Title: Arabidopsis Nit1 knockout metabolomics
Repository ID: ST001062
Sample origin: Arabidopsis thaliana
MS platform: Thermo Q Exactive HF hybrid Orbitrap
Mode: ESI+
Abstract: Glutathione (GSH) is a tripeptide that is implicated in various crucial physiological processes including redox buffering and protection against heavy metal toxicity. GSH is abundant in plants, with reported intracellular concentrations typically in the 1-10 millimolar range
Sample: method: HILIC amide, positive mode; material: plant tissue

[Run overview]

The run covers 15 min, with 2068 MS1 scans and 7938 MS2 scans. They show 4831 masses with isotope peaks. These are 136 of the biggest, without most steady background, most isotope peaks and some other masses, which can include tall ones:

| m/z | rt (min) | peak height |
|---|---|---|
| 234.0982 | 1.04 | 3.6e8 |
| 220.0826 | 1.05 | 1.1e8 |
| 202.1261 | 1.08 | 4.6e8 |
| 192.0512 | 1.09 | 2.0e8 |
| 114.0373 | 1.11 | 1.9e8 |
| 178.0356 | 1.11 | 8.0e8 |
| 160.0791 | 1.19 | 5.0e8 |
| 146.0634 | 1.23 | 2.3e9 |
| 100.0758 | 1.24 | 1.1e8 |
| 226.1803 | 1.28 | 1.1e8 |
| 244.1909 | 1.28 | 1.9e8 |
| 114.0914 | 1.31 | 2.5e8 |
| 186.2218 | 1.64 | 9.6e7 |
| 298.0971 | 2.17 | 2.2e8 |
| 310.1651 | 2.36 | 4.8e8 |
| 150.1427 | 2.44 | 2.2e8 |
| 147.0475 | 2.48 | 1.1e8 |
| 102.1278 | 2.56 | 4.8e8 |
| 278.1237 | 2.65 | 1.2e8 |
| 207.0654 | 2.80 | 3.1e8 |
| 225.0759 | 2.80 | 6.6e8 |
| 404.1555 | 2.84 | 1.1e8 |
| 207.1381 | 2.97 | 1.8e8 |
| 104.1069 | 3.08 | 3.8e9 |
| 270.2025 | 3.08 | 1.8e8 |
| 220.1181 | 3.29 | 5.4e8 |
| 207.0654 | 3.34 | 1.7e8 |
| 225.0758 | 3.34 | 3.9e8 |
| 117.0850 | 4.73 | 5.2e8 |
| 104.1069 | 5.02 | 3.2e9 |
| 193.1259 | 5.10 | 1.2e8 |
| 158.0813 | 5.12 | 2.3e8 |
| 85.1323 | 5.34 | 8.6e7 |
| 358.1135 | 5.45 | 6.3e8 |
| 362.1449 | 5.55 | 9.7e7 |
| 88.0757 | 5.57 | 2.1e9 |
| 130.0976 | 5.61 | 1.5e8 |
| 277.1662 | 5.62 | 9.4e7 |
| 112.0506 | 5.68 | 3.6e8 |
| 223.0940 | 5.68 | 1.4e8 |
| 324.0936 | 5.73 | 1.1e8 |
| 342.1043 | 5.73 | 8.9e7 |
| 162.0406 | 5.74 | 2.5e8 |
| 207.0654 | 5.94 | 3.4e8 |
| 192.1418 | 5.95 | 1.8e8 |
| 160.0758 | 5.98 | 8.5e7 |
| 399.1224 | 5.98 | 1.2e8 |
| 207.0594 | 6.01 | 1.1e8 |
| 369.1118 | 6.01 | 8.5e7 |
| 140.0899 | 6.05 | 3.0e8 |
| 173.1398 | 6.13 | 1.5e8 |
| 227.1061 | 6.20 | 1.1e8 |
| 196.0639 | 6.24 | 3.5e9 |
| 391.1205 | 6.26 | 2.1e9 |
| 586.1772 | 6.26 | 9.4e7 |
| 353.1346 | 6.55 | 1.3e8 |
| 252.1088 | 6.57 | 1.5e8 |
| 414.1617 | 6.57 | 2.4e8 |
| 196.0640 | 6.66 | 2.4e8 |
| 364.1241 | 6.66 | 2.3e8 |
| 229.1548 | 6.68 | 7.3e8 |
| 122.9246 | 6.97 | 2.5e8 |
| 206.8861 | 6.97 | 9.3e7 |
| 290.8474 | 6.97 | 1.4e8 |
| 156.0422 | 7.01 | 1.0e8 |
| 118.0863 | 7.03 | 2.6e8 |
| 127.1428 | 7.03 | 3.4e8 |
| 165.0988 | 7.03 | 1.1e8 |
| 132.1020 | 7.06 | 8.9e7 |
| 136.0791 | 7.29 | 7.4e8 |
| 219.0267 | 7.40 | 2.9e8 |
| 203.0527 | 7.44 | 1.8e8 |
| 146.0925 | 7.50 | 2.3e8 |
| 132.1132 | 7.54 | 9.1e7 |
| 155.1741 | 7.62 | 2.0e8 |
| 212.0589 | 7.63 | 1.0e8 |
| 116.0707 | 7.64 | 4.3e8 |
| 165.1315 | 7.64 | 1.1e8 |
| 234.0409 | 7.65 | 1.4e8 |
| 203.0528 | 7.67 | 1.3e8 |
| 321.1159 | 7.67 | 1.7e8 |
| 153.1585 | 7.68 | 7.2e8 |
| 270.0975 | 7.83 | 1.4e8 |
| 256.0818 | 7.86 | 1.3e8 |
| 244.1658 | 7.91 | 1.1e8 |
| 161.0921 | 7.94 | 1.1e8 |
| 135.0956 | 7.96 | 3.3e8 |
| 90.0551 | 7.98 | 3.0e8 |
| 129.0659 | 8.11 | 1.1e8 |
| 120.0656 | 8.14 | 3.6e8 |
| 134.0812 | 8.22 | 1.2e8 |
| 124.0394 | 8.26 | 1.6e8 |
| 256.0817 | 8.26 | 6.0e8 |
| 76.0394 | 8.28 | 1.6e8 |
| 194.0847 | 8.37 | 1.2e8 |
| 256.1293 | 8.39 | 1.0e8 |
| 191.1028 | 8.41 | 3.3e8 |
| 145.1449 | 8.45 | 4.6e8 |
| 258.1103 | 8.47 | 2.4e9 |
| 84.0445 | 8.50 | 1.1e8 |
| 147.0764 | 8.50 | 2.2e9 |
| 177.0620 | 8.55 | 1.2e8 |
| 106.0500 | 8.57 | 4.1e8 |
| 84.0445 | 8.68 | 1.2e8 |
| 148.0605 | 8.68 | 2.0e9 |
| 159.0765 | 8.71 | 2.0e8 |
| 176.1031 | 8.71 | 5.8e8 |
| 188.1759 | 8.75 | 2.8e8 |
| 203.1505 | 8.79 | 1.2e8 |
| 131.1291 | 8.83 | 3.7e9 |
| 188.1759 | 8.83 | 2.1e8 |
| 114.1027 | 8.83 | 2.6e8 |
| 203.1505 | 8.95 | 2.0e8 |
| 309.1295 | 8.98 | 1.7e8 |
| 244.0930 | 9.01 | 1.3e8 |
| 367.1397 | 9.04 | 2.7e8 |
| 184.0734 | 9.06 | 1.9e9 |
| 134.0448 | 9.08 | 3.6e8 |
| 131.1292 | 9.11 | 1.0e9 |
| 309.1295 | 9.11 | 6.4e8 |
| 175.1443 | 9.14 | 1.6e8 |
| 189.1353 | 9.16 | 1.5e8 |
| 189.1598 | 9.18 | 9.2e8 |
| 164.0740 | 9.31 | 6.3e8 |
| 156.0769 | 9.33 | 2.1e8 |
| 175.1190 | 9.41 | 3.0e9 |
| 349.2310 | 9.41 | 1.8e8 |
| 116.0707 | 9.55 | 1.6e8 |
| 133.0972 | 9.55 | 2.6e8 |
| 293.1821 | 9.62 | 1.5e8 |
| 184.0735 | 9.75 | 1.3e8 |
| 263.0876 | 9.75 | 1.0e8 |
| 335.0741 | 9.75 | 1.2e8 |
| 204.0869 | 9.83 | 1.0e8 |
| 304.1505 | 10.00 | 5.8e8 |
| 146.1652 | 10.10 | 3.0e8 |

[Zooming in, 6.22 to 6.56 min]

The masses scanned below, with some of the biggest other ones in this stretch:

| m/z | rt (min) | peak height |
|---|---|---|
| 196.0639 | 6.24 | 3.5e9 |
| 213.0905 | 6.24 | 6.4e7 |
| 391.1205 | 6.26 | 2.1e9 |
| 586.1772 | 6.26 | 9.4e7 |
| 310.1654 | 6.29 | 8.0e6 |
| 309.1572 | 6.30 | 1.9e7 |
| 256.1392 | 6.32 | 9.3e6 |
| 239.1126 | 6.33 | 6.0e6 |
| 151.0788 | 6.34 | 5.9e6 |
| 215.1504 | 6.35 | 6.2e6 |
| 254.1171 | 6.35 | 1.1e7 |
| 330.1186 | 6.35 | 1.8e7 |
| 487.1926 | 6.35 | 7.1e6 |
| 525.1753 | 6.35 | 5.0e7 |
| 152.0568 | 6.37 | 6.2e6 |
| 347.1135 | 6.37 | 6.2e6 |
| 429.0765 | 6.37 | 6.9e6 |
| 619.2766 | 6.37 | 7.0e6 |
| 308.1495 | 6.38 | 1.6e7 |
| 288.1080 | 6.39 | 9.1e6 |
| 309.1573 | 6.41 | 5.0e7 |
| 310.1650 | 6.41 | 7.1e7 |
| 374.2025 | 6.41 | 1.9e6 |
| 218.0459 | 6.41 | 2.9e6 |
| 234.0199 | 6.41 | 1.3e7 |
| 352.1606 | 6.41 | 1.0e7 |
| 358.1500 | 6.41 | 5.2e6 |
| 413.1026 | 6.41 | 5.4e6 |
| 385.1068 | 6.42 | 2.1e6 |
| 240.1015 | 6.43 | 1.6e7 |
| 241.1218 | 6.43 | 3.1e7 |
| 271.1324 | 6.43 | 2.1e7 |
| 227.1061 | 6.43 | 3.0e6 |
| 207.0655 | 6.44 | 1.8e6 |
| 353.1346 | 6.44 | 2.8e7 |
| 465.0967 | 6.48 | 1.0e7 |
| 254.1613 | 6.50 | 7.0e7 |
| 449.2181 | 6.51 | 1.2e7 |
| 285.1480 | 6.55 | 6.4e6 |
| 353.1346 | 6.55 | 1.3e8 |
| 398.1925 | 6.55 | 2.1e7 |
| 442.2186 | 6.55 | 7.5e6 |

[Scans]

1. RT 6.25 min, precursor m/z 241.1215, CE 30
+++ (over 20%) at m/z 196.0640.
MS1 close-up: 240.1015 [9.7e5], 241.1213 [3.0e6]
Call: Ion formula C8H21N2O4S+; adduct and structure open. This scan alone may not settle the call. Confidence 0.92.
Fragment ions: 196.0640 C6H14NO4S+

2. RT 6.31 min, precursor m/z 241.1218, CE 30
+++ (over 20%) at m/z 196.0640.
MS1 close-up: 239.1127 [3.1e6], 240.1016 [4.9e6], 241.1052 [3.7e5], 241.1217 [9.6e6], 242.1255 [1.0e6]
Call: Ion formula probably C8H21N2O4S+. Confidence 0.72.
Fragment ions: 196.0640 C6H14NO4S+

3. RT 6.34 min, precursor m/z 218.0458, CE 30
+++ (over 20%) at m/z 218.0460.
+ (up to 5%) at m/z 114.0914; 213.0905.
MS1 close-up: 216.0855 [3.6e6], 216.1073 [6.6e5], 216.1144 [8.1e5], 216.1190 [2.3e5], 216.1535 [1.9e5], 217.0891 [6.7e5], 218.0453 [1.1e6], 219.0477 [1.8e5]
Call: [M+Na]+ of C6H13NO4S; probably MES, O=S(=O)(O)CCN1CCOCC1 or a near isomer. This scan alone may not settle the call. Confidence 0.73.
Candidates for C6H13NO4S [M+Na]+, with the chance of each: MES, O=S(=O)(O)CCN1CCOCC1 0.16; none of these 0.84
Fragment ions: 114.0914 C6H12NO+; 218.0460 precursor

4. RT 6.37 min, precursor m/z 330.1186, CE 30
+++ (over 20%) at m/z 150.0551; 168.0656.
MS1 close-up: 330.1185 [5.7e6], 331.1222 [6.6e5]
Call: C14H20NO8+; most likely C14H19NO8 as [M+H]+. No structure assigned. Confidence 0.96.
Fragment ions: 150.0551 C8H8NO2+; 168.0656 C8H10NO3+

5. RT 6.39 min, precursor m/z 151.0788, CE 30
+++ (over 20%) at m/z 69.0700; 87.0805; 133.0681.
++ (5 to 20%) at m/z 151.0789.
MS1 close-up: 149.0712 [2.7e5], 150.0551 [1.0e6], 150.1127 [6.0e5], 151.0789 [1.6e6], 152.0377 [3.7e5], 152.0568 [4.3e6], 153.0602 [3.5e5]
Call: C6H15O2S+; most likely C6H14O2S as [M+H]+. No structure assigned. Confidence 0.98.
Candidates for C6H14O2S [M+H]+, with the chance of each: 5-methylsulfinylpentan-1-ol, CS(=O)CCCCCO 0.22; CC(O)CC(C)S(C)=O (in silico) 0.03; none of these 0.75
Fragment ions: 69.0700 C5H9+; 87.0805 C5H11O+; 133.0681 C6H13OS+; 151.0789 precursor

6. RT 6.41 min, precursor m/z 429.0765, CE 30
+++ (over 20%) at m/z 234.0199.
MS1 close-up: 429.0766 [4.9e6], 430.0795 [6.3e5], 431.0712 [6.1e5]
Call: Comes out with scan 3, and together they fit one molecule, C6H13NO4S, as [M+Na]+ there and [2M+K]+ here. So this ion is probably C12H26KN2O8S2+.
Fragment ions: 234.0199 C6H13KNO4S+

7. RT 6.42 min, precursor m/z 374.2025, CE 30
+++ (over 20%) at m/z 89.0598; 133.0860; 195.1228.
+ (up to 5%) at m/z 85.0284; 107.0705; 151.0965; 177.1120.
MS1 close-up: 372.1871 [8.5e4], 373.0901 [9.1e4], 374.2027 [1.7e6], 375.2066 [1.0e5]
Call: [M+NH4]+ of C14H28O10; a weak lead is OCCOCCOCCOCCOC1OC(CO)C(O)C(O)C1O or something close to it. Confidence 0.69. Class: Organooxygen compounds.
Fragment ions: 89.0598 C4H9O2+; 133.0860 C6H13O3+; 177.1120 C8H17O4+; 195.1228 C8H19O5+

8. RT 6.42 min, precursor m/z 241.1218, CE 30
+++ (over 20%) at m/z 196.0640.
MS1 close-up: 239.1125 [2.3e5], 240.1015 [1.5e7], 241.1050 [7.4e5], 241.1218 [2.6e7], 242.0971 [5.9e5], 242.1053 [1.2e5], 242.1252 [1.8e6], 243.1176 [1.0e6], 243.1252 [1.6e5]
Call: Ion formula C8H21N2O4S+; adduct and structure open. This scan alone may not settle the call. Confidence 0.92.
Fragment ions: 196.0640 C6H14NO4S+

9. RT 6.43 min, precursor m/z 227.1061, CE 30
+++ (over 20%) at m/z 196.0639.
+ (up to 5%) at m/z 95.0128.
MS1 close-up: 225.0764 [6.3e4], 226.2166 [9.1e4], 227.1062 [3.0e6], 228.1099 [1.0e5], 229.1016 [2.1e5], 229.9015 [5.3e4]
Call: Formula only (level 4): C7H18N2O4S, [M+H]+.
Fragment ions: 95.0128 C5H3O2+; 196.0639 C6H14NO4S+

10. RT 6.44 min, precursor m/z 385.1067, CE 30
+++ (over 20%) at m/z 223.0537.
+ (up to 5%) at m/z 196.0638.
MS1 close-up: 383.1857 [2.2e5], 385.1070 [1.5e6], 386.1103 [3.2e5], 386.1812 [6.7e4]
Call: C16H21N2O7S+; most likely C16H20N2O7S as [M+H]+. No structure assigned. Confidence 0.85.
Fragment ions: 196.0638 C6H14NO4S+; 223.0537 C10H11N2O2S+

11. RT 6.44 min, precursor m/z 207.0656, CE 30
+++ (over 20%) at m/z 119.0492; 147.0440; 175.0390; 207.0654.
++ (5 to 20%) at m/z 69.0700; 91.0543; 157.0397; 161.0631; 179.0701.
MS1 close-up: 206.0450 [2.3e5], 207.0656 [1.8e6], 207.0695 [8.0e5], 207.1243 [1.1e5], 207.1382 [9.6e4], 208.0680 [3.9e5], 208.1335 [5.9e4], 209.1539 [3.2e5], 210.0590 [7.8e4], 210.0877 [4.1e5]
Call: Ion formula C11H11O4+; adduct and structure open. Confidence 1.00. Class: Cinnamic acids and derivatives.
Fragment ions: 91.0543 C7H7+; 119.0492 C8H7O+; 147.0440 C9H7O2+; 175.0390 C10H7O3+; 179.0701 C10H11O3+; 207.0654 precursor

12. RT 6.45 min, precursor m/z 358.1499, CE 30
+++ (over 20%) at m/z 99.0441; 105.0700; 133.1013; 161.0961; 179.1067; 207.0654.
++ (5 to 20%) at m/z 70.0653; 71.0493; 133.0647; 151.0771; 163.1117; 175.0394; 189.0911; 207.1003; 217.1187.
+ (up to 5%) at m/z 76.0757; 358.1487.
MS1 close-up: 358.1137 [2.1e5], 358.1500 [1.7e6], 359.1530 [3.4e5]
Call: C16H24NO8+; most likely C16H20O8 as [M+NH4]+. No structure assigned. Confidence 0.98.
Fragment ions: 71.0493 C4H7O+; 99.0441 C5H7O2+; 105.0700 C8H9+; 133.0647 C9H9O+; 133.1013 C10H13+; 161.0961 C11H13O+; 163.1117 C11H15O+; 175.0394 C10H7O3+; 179.1067 C11H15O2+; 189.0911 C12H13O2+; 207.0654 C11H11O4+; 358.1487 precursor

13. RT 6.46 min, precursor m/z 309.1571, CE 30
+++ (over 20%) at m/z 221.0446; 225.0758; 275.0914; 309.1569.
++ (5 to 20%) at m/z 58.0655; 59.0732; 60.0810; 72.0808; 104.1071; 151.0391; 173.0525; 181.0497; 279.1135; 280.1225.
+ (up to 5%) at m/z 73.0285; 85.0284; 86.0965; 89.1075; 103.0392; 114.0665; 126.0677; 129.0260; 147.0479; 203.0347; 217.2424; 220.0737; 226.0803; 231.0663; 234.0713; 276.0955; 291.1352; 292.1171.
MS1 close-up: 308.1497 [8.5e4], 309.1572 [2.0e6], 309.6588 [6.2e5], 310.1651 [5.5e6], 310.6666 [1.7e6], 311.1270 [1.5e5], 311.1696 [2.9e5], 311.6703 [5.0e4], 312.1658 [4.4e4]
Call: Likely multiply charged ion. This ion alone may not settle the call. Confidence 0.90.

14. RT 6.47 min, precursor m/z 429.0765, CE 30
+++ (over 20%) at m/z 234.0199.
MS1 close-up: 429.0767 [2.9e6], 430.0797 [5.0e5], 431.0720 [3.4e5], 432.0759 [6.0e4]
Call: Comes out with scan 3, and the two masses fit one molecule, C6H13NO4S, as [M+Na]+ there and [2M+K]+ here. The ion is then C12H26KN2O8S2+.
Fragment ions: 234.0199 C6H13KNO4S+

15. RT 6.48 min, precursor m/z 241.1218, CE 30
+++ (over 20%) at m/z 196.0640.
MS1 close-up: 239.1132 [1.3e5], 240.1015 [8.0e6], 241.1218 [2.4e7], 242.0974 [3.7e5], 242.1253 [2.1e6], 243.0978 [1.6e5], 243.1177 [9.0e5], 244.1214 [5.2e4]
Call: Ion formula C8H21N2O4S+; adduct and structure open. This scan alone may not settle the call. Confidence 0.92.
Fragment ions: 196.0640 C6H14NO4S+

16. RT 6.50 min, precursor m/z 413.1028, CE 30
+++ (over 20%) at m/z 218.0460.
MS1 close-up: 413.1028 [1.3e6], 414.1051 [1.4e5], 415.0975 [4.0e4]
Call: Elutes with scan 3, and together they fit one molecule, C6H13NO4S, as [M+Na]+ there and [2M+Na]+ here. [2M+Na]+ of C6H13NO4S; a weak lead is MES, O=S(=O)(O)CCN1CCOCC1 or something close to it. This ion alone may not settle the call. Confidence 0.70.
Fragment ions: 218.0460 C6H13NNaO4S+

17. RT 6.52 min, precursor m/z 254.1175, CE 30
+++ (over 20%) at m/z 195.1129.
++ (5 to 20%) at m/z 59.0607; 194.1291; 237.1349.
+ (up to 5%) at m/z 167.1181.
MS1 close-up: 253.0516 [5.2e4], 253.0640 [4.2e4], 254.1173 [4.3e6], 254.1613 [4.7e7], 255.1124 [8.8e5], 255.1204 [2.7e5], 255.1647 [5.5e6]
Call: Ion formula probably C8H20N3O4S+. This scan alone may not settle the call. The spectrum may be mixed.

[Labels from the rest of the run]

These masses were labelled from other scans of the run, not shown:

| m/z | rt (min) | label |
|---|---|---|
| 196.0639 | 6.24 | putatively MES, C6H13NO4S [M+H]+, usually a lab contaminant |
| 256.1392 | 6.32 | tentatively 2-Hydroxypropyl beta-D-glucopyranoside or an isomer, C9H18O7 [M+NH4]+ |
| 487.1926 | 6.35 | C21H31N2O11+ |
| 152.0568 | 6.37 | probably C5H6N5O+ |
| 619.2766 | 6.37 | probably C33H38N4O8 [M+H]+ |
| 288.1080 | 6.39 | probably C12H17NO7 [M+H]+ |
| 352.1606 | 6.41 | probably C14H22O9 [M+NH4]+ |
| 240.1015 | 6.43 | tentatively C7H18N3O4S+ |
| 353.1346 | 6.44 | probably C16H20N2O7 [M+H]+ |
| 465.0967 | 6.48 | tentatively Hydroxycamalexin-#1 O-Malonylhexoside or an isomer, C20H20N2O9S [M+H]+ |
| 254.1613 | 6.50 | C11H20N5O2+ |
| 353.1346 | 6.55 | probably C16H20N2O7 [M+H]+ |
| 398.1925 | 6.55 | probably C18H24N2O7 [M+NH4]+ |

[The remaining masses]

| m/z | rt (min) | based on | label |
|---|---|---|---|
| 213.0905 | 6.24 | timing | probably [M+NH4]+ of the molecule that gives 196.0639 (putatively MES), usually a lab contaminant |
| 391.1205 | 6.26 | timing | probably [2M+H]+ of the molecule that gives 196.0639 (putatively MES), usually a lab contaminant |
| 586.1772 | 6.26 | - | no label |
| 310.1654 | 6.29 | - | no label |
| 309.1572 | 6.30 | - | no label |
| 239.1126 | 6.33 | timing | probably [M+H]+ of the molecule that gives 256.1392 (tentatively 2-Hydroxypropyl beta-D-glucopyranoside or an isomer) |
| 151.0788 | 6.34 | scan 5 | probably C6H14O2S [M+H]+ |
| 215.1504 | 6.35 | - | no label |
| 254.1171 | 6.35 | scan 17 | tentatively C8H20N3O4S+ (the spectrum may be mixed) |
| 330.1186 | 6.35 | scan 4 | probably C14H19NO8 [M+H]+ |
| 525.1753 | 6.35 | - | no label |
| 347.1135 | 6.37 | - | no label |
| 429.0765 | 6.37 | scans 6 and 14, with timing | probably [2M+K]+ of the molecule that gives 218.0459 (likely MES or an isomer), usually a lab contaminant |
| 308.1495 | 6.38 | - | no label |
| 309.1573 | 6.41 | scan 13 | probably a multiply charged ion |
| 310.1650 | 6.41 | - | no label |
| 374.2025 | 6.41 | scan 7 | tentatively OCCOCCOCCOCCOC1OC(CO)C(O)C(O)C1O or an isomer, C14H28O10 [M+NH4]+, usually a lab contaminant |
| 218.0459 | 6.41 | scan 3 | likely MES or an isomer, C6H13NO4S [M+Na]+, usually a lab contaminant |
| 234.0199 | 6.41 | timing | probably [M+K]+ of the molecule that gives 218.0459 (likely MES or an isomer), usually a lab contaminant |
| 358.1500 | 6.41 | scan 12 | probably C16H20O8 [M+NH4]+ |
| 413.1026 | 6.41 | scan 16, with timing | probably [2M+Na]+ of the molecule that gives 218.0459 (likely MES or an isomer), usually a lab contaminant |
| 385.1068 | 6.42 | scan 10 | probably C16H20N2O7S [M+H]+ |
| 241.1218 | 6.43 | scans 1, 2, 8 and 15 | probably C8H21N2O4S+ |
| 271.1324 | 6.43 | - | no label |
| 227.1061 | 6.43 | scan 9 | probably C7H18N2O4S [M+H]+ |
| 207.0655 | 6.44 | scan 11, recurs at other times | C11H11O4+ (perhaps background, or a peak's tail) |
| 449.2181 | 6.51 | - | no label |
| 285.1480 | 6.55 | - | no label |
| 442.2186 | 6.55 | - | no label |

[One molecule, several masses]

- At 6.24 min, 3 masses probably come from one molecule, putatively MES (C6H13NO4S), usually a lab contaminant: 196.0639 [M+H]+, 213.0905 [M+NH4]+ and 391.1205 [2M+H]+.
- At 6.32 min, 2 masses probably come from one molecule, tentatively 2-Hydroxypropyl beta-D-glucopyranoside or an isomer (C9H18O7): 256.1392 [M+NH4]+ and 239.1126 [M+H]+.
- At 6.41 min, 4 masses probably come from one molecule, likely MES or an isomer (C6H13NO4S), usually a lab contaminant: 218.0459 [M+Na]+, 234.0199 [M+K]+, 413.1026 [2M+Na]+ and 429.0765 [2M+K]+.